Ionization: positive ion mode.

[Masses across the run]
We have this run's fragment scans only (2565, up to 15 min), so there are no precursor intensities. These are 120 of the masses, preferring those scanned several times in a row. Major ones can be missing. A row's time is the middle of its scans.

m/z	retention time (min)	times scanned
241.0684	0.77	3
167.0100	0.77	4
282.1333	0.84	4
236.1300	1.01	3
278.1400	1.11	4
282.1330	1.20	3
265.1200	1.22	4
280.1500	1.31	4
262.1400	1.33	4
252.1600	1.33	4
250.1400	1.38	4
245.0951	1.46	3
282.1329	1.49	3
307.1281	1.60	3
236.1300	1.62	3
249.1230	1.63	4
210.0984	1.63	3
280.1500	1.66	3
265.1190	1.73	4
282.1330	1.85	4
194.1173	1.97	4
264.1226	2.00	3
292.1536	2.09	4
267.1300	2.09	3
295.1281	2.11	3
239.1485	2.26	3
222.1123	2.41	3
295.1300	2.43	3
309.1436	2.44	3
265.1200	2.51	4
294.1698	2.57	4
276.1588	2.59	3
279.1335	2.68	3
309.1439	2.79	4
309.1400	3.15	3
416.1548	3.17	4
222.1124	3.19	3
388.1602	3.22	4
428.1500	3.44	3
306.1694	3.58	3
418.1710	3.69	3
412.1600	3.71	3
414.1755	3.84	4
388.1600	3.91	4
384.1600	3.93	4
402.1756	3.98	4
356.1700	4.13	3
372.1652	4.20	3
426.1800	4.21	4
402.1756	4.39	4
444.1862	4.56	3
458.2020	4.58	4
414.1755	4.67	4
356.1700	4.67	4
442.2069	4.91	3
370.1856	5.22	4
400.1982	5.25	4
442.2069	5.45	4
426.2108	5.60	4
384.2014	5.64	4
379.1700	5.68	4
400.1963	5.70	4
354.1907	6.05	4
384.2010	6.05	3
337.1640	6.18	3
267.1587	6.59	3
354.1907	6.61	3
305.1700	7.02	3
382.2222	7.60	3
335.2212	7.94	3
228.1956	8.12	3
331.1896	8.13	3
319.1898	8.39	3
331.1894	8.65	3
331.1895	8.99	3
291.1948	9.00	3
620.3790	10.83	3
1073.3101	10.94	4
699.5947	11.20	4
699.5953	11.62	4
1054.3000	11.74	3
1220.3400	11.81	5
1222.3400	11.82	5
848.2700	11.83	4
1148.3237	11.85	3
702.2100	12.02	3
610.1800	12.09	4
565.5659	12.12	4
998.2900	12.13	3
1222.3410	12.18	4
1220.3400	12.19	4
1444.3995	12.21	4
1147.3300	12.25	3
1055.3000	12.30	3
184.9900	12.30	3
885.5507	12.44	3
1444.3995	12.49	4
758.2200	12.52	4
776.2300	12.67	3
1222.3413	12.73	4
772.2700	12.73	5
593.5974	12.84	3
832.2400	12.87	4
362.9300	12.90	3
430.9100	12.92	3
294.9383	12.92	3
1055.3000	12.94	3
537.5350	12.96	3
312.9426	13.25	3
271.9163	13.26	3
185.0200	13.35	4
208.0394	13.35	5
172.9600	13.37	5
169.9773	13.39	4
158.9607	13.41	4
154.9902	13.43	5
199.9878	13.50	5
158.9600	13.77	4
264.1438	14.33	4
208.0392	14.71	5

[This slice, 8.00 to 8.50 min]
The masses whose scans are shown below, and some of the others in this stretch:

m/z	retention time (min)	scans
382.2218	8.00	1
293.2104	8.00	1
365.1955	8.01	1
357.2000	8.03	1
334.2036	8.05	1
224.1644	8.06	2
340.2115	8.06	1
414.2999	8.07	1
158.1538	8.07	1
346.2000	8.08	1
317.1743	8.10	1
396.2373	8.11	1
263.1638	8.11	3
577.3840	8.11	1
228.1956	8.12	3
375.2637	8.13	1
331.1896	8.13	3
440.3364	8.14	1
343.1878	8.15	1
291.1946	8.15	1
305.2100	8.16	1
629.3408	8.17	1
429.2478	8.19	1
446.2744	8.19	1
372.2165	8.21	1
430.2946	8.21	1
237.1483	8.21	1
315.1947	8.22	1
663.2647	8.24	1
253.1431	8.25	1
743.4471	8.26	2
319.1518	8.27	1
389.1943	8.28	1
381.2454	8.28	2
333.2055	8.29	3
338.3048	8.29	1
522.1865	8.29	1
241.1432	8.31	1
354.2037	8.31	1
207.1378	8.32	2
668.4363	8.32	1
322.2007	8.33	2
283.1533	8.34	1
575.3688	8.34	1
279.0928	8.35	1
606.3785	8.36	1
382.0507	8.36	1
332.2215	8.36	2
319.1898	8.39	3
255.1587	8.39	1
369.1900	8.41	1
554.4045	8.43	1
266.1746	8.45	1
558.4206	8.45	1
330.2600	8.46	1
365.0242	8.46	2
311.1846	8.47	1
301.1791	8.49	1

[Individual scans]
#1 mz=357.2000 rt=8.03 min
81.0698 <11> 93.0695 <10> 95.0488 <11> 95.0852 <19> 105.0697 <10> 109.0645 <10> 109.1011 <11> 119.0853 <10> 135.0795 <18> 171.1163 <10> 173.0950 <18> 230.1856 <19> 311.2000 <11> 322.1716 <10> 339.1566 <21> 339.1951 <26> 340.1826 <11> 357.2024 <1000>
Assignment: Fragments with one fitting formula: 171.1163 C13H15+, 119.0853 C9H11+, 109.1011 C8H13+, 109.0645 C7H9O+, 105.0697 C8H9+, 95.0852 C7H11+, 95.0488 C6H7O+, 93.0695 C7H9+, 81.0698 C6H9+.

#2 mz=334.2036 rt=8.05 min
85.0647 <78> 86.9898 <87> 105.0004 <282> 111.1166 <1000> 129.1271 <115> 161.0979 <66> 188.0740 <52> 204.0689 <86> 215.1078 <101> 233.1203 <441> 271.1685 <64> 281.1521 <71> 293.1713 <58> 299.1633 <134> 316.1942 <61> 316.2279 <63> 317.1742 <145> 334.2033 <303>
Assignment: Ranked ion formulas (unconfirmed): C16H32NO4S+, score 0.75. If right, neutral C16H31NO4S, [M+H]+. If C16H32NO4S+: assigned ions: 316.1942 C16H30NO3S+, 233.1203 C11H21O3S+, 204.0689 C8H14NO3S+, 188.0740 C8H14NO2S+, 129.1271 C8H17O+, 111.1166 C8H15+, 105.0004 C3H5O2S+, 86.9898 C3H3OS+, 85.0647 C5H9O+.

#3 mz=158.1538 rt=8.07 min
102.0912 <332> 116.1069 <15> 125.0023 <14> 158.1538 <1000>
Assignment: Likely formula C9H19NO ([M+H]+, ion C9H20NO+). Estimated probability 0.90.
Annotated peaks: m/z 102.0912 C5H12NO+ (loss of C4H8) | m/z 116.1069 C6H14NO+ (loss of C3H6) | m/z 158.1538 C9H20NO+ (precursor)

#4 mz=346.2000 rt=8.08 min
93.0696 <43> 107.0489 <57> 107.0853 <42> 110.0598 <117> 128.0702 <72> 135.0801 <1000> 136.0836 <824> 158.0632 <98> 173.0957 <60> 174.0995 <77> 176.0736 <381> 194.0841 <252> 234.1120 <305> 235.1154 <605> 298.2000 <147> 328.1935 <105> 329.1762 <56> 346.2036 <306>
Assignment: Fragments with one fitting formula: 135.0801 C9H11O+, 128.0702 C6H10NO2+, 110.0598 C6H8NO+, 107.0489 C7H7O+.

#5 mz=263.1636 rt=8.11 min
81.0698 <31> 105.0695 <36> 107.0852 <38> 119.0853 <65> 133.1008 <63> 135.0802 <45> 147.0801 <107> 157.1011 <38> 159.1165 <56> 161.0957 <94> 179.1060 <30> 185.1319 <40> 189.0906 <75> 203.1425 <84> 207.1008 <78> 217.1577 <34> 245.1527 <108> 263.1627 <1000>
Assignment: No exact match. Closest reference: artemisinin, CC1CCC2C(C)C(=O)OC3OC4(C)CCC1C32OO4 ([M+H-H2O]+ 265.1434), shifted by -1.9793 (+CH2 -O). That gives C16H23O3+. Treat the relationship as a lead only.
Annotated peaks: m/z 81.0698 C6H9+ (loss of C10H14O3) | m/z 105.0695 C8H9+ (loss of C8H14O3) | m/z 107.0852 C8H11+ (loss of C8H12O3) | m/z 119.0853 C9H11+ (loss of C7H12O3) | m/z 133.1008 C10H13+ (loss of C6H10O3) | m/z 135.0802 C9H11O+ (loss of C7H12O2) | m/z 147.0801 C10H11O+ (loss of C6H12O2) | m/z 157.1011 C12H13+ (loss of C4H10O3) | m/z 159.1165 C12H15+ (loss of C4H8O3) | m/z 161.0957 C11H13O+ (loss of C5H10O2) | m/z 179.1060 C11H15O2+ (loss of C5H8O) | m/z 185.1319 C14H17+ (loss of C2H6O3) | m/z 189.0906 C12H13O2+ (loss of C4H10O) | m/z 203.1425 C14H19O+ (loss of C2H4O2) | m/z 207.1008 C12H15O3+ (loss of C4H8) | m/z 217.1577 C15H21O+ (loss of CH2O2) | m/z 245.1527 C16H21O2+ (loss of H2O) | m/z 263.1627 C16H23O3+ (precursor)

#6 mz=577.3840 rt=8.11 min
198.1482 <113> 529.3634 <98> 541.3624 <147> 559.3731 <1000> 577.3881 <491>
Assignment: Best ion formula, uncertain: C32H53N2O7+. Estimated probability 0.55.
Annotated peaks: m/z 198.1482 C11H20NO2+ | m/z 529.3634 C31H49N2O5+ (loss of CH4O2) | m/z 541.3624 C32H49N2O5+ (loss of 2 H2O) | m/z 559.3731 C32H51N2O6+ (loss of H2O) | m/z 577.3881 C32H53N2O7+ (precursor)

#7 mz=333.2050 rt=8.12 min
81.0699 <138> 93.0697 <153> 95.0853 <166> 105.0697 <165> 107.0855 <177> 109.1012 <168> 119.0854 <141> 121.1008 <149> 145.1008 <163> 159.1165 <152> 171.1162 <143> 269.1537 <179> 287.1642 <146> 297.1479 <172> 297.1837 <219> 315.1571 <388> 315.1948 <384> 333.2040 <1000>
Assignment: Best ion formula, uncertain: C20H29O4+. Estimated probability 0.82.
Annotated peaks: m/z 81.0699 C6H9+ | m/z 93.0697 C7H9+ | m/z 95.0853 C7H11+ | m/z 105.0697 C8H9+ | m/z 107.0855 C8H11+ | m/z 109.1012 C8H13+ | m/z 119.0854 C9H11+ | m/z 121.1008 C9H13+ | m/z 145.1008 C11H13+ (loss of C9H16O4) | m/z 159.1165 C12H15+ (loss of C8H14O4) | m/z 171.1162 C13H15+ (loss of C7H14O4) | m/z 269.1537 C18H21O2+ | m/z 287.1642 C18H23O3+ (loss of C2H6O) | m/z 297.1837 C20H25O2+ (loss of 2 H2O) | m/z 315.1948 C20H27O3+ (loss of H2O) | m/z 333.2040 C20H29O4+ (precursor)

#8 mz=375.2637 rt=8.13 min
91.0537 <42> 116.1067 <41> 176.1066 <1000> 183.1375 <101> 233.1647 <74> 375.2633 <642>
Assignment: Likely formula C22H34N2O3 ([M+H]+, ion C22H35N2O3+). Estimated probability 0.84. Class: Benzene and substituted derivatives.
Annotated peaks: m/z 91.0537 C7H7+ | m/z 116.1067 C6H14NO+ | m/z 176.1066 C11H14NO+ (loss of C11H21NO2) | m/z 183.1375 C11H19O2+ (loss of C11H16N2O) | m/z 233.1647 C14H21N2O+ (loss of C8H14O2) | m/z 375.2633 C22H35N2O3+ (precursor)

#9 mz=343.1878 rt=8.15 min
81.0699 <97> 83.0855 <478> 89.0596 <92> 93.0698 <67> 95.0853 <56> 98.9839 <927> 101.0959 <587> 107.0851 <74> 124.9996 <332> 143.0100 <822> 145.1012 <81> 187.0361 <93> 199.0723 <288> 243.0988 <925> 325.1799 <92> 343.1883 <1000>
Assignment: [M+H]+ of C14H31O7P; best candidate, uncertain: bis(2-butoxyethyl) 2-hydroxyethyl phosphate, CCCCOCCOP(=O)(OCCO)OCCOCCCC. Estimated probability 0.62. Class: Organic phosphoric acids and derivatives.
Annotated peaks: m/z 81.0699 C6H9+ | m/z 83.0855 C6H11+ | m/z 89.0596 C4H9O2+ | m/z 93.0698 C7H9+ | m/z 95.0853 C7H11+ | m/z 98.9839 H4O4P+ | m/z 101.0959 C6H13O+ | m/z 107.0851 C8H11+ | m/z 124.9996 C2H6O4P+ | m/z 143.0100 C2H8O5P+ | m/z 145.1012 C11H13+ | m/z 187.0361 C4H12O6P+ (loss of C10H20O) | m/z 199.0723 C6H16O5P+ (loss of C8H16O2) | m/z 243.0988 C8H20O6P+ (loss of C6H12O) | m/z 343.1883 C14H32O7P+ (precursor)
Candidates for C14H31O7P [M+H]+, with the chance of each: bis(2-butoxyethyl) 2-hydroxyethyl phosphate, CCCCOCCOP(=O)(OCCO)OCCOCCCC: 62% | CCCCOCCOCCOP(=O)(O)OCCOCCCC (in silico): 5% | other: 33%

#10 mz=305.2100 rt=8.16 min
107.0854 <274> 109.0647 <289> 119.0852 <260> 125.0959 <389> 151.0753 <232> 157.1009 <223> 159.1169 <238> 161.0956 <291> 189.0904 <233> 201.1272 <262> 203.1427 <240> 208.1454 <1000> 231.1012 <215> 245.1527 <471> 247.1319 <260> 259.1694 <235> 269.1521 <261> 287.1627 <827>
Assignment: Best ion formula, uncertain: C19H29O3+. May be an in-source fragment. Estimated probability 0.56.
Annotated peaks: m/z 107.0854 C8H11+ (loss of C11H18O3) | m/z 109.0647 C7H9O+ (loss of C12H20O2) | m/z 119.0852 C9H11+ (loss of C10H18O3) | m/z 125.0959 C8H13O+ (loss of C11H16O2) | m/z 151.0753 C9H11O2+ (loss of C10H18O) | m/z 157.1009 C12H13+ (loss of C7H16O3) | m/z 159.1169 C12H15+ (loss of C7H14O3) | m/z 161.0956 C11H13O+ (loss of C8H16O2) | m/z 189.0904 C12H13O2+ (loss of C7H16O) | m/z 201.1272 C14H17O+ (loss of C5H12O2) | m/z 203.1427 C14H19O+ (loss of C5H10O2) | m/z 208.1454 C13H20O2+• | m/z 245.1527 C16H21O2+ (loss of C3H8O) | m/z 247.1319 C15H19O3+ (loss of C4H10) | m/z 259.1694 C17H23O2+ (loss of C2H6O)

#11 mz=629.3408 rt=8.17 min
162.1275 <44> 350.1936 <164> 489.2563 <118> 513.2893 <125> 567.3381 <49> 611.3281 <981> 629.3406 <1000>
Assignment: Ranked ion formulas (unconfirmed): C32H50N2NaO9+, score 0.10.

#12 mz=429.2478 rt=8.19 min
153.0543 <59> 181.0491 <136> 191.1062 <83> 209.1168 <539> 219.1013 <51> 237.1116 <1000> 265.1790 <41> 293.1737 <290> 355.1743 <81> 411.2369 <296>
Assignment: Composition C22H37O8+; not identified further. Estimated probability 0.98.
Annotated peaks: m/z 153.0543 C8H9O3+ | m/z 181.0491 C9H9O4+ | m/z 191.1062 C12H15O2+ | m/z 209.1168 C12H17O3+ | m/z 219.1013 C13H15O3+ | m/z 237.1116 C13H17O4+ (loss of C9H20O4) | m/z 265.1790 C16H25O3+ (loss of C6H12O5) | m/z 293.1737 C17H25O4+ (loss of C5H12O4) | m/z 355.1743 C18H27O7+ (loss of C4H10O) | m/z 411.2369 C22H35O7+ (loss of H2O)

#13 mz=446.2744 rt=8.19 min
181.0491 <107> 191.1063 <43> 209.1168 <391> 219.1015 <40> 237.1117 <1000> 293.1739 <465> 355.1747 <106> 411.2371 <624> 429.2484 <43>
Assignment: Likely formula C22H36O8 ([M+NH4]+, ion C22H40NO8+). Estimated probability 0.81.
Annotated peaks: m/z 181.0491 C9H9O4+ | m/z 191.1063 C12H15O2+ | m/z 209.1168 C12H17O3+ | m/z 219.1015 C13H15O3+ | m/z 237.1117 C13H17O4+ | m/z 411.2371 C22H35O7+ (loss of H2O + NH3) | m/z 429.2484 C22H37O8+ (loss of NH3)

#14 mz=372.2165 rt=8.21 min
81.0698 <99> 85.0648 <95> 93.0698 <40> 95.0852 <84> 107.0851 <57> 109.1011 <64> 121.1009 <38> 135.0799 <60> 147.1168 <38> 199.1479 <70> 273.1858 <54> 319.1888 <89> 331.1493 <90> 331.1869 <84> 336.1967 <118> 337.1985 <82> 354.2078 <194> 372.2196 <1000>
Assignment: Fragments with one fitting formula: 147.1168 C11H15+, 135.0799 C9H11O+, 121.1009 C9H13+, 109.1011 C8H13+, 107.0851 C8H11+, 95.0852 C7H11+, 93.0698 C7H9+, 85.0648 C5H9O+, 81.0698 C6H9+.

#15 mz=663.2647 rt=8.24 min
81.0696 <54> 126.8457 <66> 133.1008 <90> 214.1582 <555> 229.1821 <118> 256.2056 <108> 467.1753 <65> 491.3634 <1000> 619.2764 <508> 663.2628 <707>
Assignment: Fragments with one fitting formula: 133.1008 C10H13+, 81.0696 C6H9+.

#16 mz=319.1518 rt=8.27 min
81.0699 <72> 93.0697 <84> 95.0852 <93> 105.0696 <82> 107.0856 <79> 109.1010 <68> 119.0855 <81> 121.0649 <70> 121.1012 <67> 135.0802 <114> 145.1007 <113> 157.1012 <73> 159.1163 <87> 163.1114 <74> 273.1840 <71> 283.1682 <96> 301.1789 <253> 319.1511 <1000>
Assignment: Best ion formula, uncertain: C16H24NaO5+. This ion alone may not settle the call. Estimated probability 0.77.
Annotated peaks: m/z 81.0699 C6H9+ | m/z 93.0697 C7H9+ | m/z 95.0852 C7H11+ | m/z 105.0696 C8H9+ | m/z 107.0856 C8H11+ | m/z 109.1010 C8H13+ | m/z 119.0855 C9H11+ | m/z 121.0649 C8H9O+ (loss of C8H15NaO4) | m/z 121.1012 C9H13+ (loss of C7H11NaO5) | m/z 135.0802 C9H11O+ (loss of C7H13NaO4) | m/z 145.1007 C11H13+ (loss of C5H11NaO5) | m/z 157.1012 C12H13+ | m/z 159.1163 C12H15+ (loss of C4H9NaO5) | m/z 163.1114 C11H15O+ (loss of C5H9NaO4) | m/z 319.1511 C16H24NaO5+ (precursor)

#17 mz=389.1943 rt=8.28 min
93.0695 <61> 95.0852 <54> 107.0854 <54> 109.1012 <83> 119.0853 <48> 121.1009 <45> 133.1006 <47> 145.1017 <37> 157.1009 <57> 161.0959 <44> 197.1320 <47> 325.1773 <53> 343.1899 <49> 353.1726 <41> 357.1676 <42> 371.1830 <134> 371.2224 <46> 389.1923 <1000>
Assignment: Precursor loses H2O to 371.1830, CH4O to 357.1676, 2 H2O to 353.1726, CH2O2 + H2O to 325.1773. Fragments with one fitting formula: 157.1009 C12H13+, 133.1006 C10H13+, 121.1009 C9H13+, 119.0853 C9H11+, 109.1012 C8H13+, 107.0854 C8H11+, 95.0852 C7H11+, 93.0695 C7H9+.

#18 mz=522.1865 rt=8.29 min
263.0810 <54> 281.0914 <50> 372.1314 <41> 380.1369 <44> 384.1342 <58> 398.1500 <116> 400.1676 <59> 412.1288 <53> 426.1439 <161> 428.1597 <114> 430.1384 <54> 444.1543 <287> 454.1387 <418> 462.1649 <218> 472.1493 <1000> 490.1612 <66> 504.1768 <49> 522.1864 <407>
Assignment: Likely formula C27H27N3O8 ([M+H]+, ion C27H28N3O8+). Estimated probability 0.85.
Annotated peaks: m/z 263.0810 C16H11N2O2+ | m/z 281.0914 C16H13N2O3+ | m/z 384.1342 C23H18N3O3+ (loss of C4H10O5) | m/z 398.1500 C24H20N3O3+ (loss of C3H8O5) | m/z 412.1288 C24H18N3O4+ | m/z 426.1439 C25H20N3O4+ | m/z 428.1597 C25H22N3O4+ (loss of C2H6O4) | m/z 430.1384 C24H20N3O5+ (loss of C3H8O3) | m/z 444.1543 C25H22N3O5+ (loss of C2H6O3) | m/z 454.1387 C26H20N3O5+ | m/z 462.1649 C25H24N3O6+ (loss of C2H4O2) | m/z 472.1493 C26H22N3O6+ | m/z 490.1612 C26H24N3O7+ (loss of CH4O) | m/z 504.1768 C27H26N3O7+ (loss of H2O) | m/z 522.1864 C27H28N3O8+ (precursor)

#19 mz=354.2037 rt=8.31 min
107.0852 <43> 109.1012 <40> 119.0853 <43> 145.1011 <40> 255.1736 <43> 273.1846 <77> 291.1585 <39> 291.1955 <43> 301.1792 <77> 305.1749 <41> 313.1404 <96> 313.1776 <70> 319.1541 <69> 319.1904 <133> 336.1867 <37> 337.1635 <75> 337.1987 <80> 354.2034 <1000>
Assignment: Composition C20H29NNaO3+; not identified further. This ion alone may not settle the call. Estimated probability 0.98.
Annotated peaks: m/z 107.0852 C8H11+ | m/z 109.1012 C8H13+ | m/z 119.0853 C9H11+ | m/z 145.1011 C11H13+ | m/z 255.1736 C18H23O+ (loss of C2H6NNaO2) | m/z 273.1846 C18H25O2+ (loss of C2H4NNaO) | m/z 291.1955 C18H27O3+ (loss of C2H2NNa) | m/z 301.1792 C19H25O3+ (loss of CH4NNa) | m/z 313.1776 C18H26NaO3+ (loss of C2H3N) | m/z 354.2034 C20H29NNaO3+ (precursor)

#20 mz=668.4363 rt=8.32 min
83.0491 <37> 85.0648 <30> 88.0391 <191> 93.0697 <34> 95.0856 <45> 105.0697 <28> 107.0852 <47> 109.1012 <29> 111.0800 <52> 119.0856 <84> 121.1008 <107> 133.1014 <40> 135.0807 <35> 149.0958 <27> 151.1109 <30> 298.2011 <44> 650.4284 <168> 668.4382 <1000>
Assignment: Best ion formula, uncertain: C36H62NO10+. Estimated probability 0.88.
Annotated peaks: m/z 83.0491 C5H7O+ | m/z 85.0648 C5H9O+ | m/z 88.0391 C3H6NO2+ | m/z 93.0697 C7H9+ | m/z 95.0856 C7H11+ | m/z 105.0697 C8H9+ | m/z 107.0852 C8H11+ | m/z 109.1012 C8H13+ | m/z 111.0800 C7H11O+ | m/z 119.0856 C9H11+ | m/z 121.1008 C9H13+ | m/z 133.1014 C10H13+ | m/z 135.0807 C9H11O+ | m/z 149.0958 C10H13O+ | m/z 151.1109 C10H15O+ | m/z 298.2011 C16H28NO4+ | m/z 668.4382 C36H62NO10+ (precursor)

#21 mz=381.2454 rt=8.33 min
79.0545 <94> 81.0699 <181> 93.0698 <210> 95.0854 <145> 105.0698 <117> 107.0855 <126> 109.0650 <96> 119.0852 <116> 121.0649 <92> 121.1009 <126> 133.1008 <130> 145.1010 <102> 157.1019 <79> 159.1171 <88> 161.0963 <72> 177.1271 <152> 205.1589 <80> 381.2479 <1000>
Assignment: Ranked ion formulas (unconfirmed): C22H37O3S+, score 0.45. Fragments with one fitting formula: 159.1171 C12H15+, 145.1010 C11H13+, 133.1008 C10H13+, 121.1009 C9H13+, 121.0649 C8H9O+, 119.0852 C9H11+, 109.0650 C7H9O+, 107.0855 C8H11+, 105.0698 C8H9+, 95.0854 C7H11+, 93.0698 C7H9+, 81.0699 C6H9+, 79.0545 C6H7+.

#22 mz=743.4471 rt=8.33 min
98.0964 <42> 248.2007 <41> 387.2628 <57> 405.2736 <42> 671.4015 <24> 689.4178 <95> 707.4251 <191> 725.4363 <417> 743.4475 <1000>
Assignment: Precursor loses H2O to 725.4363, 2 H2O to 707.4251. Fragments with one fitting formula: 98.0964 C6H12N+.

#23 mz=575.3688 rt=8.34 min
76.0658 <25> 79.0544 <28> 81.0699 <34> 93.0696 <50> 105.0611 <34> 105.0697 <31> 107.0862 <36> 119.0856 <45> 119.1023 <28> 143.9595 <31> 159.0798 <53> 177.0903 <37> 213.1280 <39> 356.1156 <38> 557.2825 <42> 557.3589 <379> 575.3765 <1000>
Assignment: Precursor loses H2O to 557.3589. Fragments with one fitting formula: 159.0798 C11H11O+, 119.0856 C9H11+, 105.0697 C8H9+, 93.0696 C7H9+, 81.0699 C6H9+, 79.0544 C6H7+.

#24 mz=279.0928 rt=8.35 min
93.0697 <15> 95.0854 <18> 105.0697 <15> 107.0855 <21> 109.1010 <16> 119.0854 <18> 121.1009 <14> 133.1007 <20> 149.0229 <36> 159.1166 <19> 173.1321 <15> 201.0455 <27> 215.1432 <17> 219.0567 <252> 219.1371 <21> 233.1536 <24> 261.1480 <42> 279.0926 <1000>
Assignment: Best ion formula, uncertain: C18H16OP+. This scan alone may not settle the call.

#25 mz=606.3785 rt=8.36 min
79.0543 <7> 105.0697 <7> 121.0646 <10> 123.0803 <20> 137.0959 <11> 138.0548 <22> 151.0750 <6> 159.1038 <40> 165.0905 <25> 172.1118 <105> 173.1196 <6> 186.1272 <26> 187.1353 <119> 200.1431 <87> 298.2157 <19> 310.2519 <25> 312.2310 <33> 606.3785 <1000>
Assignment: Ranked ion formulas (unconfirmed): C37H52NO6+, score 0.72. If C37H52NO6+: fragment formulas: 312.2310 C21H30NO+, 310.2519 C22H32N+, 298.2157 C20H28NO+, 200.1431 C14H18N+, 186.1272 C13H16N+, 172.1118 C12H14N+, 165.0905 C10H13O2+, 151.0750 C9H11O2+, 138.0548 C7H8NO2+, 137.0959 C9H13O+, 123.0803 C8H11O+, 121.0646 C8H9O+, 105.0697 C8H9+, 79.0543 C6H7+.

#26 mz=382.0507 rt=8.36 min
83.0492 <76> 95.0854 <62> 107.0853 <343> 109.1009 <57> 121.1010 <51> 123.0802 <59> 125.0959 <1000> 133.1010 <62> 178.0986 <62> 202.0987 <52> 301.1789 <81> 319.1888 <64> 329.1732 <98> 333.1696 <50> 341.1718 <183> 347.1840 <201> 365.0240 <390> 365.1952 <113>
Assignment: Ranked ion formulas (unconfirmed): C17H17ClNO5S+, score 0.29. Precursor loses NH3 to 365.0240. Fragments with one fitting formula: 133.1010 C10H13+, 125.0959 C8H13O+, 123.0802 C8H11O+, 121.1010 C9H13+, 109.1009 C8H13+, 107.0853 C8H11+, 95.0854 C7H11+, 83.0492 C5H7O+.

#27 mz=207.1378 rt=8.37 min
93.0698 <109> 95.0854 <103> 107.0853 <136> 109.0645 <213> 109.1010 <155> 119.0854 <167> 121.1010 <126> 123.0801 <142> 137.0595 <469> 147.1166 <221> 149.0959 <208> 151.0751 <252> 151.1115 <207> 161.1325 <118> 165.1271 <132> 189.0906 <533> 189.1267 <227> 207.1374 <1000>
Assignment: Composition C13H19O2+; not identified further. Estimated probability 1.00.
Annotated peaks: m/z 93.0698 C7H9+ (loss of C6H10O2) | m/z 95.0854 C7H11+ (loss of C6H8O2) | m/z 107.0853 C8H11+ (loss of C5H8O2) | m/z 109.0645 C7H9O+ (loss of C6H10O) | m/z 109.1010 C8H13+ (loss of C5H6O2) | m/z 119.0854 C9H11+ (loss of C4H8O2) | m/z 121.1010 C9H13+ (loss of C4H6O2) | m/z 123.0801 C8H11O+ (loss of C5H8O) | m/z 137.0595 C8H9O2+ (loss of C5H10) | m/z 147.1166 C11H15+ (loss of C2H4O2) | m/z 149.0959 C10H13O+ (loss of C3H6O) | m/z 151.0751 C9H11O2+ (loss of C4H8) | m/z 151.1115 C10H15O+ (loss of C3H4O) | m/z 161.1325 C12H17+ (loss of CH2O2) | m/z 165.1271 C11H17O+ (loss of C2H2O) | m/z 189.1267 C13H17O+ (loss of H2O) | m/z 207.1374 C13H19O2+ (precursor)

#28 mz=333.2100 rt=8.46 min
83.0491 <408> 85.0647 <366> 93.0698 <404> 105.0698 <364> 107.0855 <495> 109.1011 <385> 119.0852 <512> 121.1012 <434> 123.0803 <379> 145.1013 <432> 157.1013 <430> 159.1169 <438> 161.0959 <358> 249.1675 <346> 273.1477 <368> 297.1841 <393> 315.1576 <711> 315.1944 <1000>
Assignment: Fragments with one fitting formula: 159.1169 C12H15+, 157.1013 C12H13+, 145.1013 C11H13+, 123.0803 C8H11O+, 121.1012 C9H13+, 119.0852 C9H11+, 109.1011 C8H13+, 107.0855 C8H11+, 105.0698 C8H9+, 93.0698 C7H9+, 85.0647 C5H9O+, 83.0491 C5H7O+.

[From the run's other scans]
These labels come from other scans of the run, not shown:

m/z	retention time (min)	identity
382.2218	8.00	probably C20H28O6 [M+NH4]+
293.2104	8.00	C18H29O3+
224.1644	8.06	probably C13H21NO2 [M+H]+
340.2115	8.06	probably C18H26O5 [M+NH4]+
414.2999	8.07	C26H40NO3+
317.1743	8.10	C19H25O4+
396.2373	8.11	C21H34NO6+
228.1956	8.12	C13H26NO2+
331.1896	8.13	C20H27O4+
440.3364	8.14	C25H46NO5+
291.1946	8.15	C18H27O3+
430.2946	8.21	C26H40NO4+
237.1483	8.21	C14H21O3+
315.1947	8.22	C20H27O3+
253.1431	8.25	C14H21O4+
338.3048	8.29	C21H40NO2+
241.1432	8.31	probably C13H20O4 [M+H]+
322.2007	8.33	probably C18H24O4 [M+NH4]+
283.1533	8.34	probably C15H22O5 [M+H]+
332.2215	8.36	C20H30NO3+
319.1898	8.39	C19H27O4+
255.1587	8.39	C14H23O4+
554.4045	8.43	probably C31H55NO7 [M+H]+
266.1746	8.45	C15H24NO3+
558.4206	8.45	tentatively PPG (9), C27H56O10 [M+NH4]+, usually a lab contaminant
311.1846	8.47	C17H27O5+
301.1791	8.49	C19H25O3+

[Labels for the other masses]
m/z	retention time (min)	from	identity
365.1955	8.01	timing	probably [M+H]+ of the molecule that gives 382.2218 (C20H28O6)
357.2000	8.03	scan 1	not assigned
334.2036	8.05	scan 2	not assigned
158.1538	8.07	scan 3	probably C9H19NO [M+H]+
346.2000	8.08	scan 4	not assigned
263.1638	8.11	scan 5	C16H23O3+
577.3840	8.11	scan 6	tentatively C32H53N2O7+
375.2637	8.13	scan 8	probably C22H34N2O3 [M+H]+
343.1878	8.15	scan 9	tentatively bis(2-butoxyethyl) 2-hydroxyethyl phosphate, C14H31O7P [M+H]+, usually a lab contaminant
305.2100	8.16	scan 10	tentatively C19H29O3+
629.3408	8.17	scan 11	not assigned
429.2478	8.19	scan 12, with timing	probably [M+H]+ of the molecule that gives 446.2744 (C22H36O8)
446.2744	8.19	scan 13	probably C22H36O8 [M+NH4]+
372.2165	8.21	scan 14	not assigned
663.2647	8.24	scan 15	not assigned
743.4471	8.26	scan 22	not assigned
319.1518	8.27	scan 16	tentatively C16H24NaO5+
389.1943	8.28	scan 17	not assigned
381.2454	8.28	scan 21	not assigned
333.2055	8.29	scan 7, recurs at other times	tentatively C20H29O4+ (perhaps background, or a peak's tail)
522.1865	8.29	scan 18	probably C27H27N3O8 [M+H]+
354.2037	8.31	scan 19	probably C20H29NNaO3+
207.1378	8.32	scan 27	C13H19O2+
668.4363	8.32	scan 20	tentatively C36H62NO10+
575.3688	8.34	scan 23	not assigned
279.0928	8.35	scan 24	tentatively C18H16OP+
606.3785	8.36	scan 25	not assigned
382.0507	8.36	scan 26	not assigned
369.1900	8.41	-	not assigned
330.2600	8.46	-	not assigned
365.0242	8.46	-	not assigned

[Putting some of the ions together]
- At 8.00 min, 2 masses probably come from one molecule, C20H28O6: 382.2218 [M+NH4]+ and 365.1955 [M+H]+.
- At 8.19 min, 2 masses probably come from one molecule, C22H36O8: 446.2744 [M+NH4]+ and 429.2478 [M+H]+.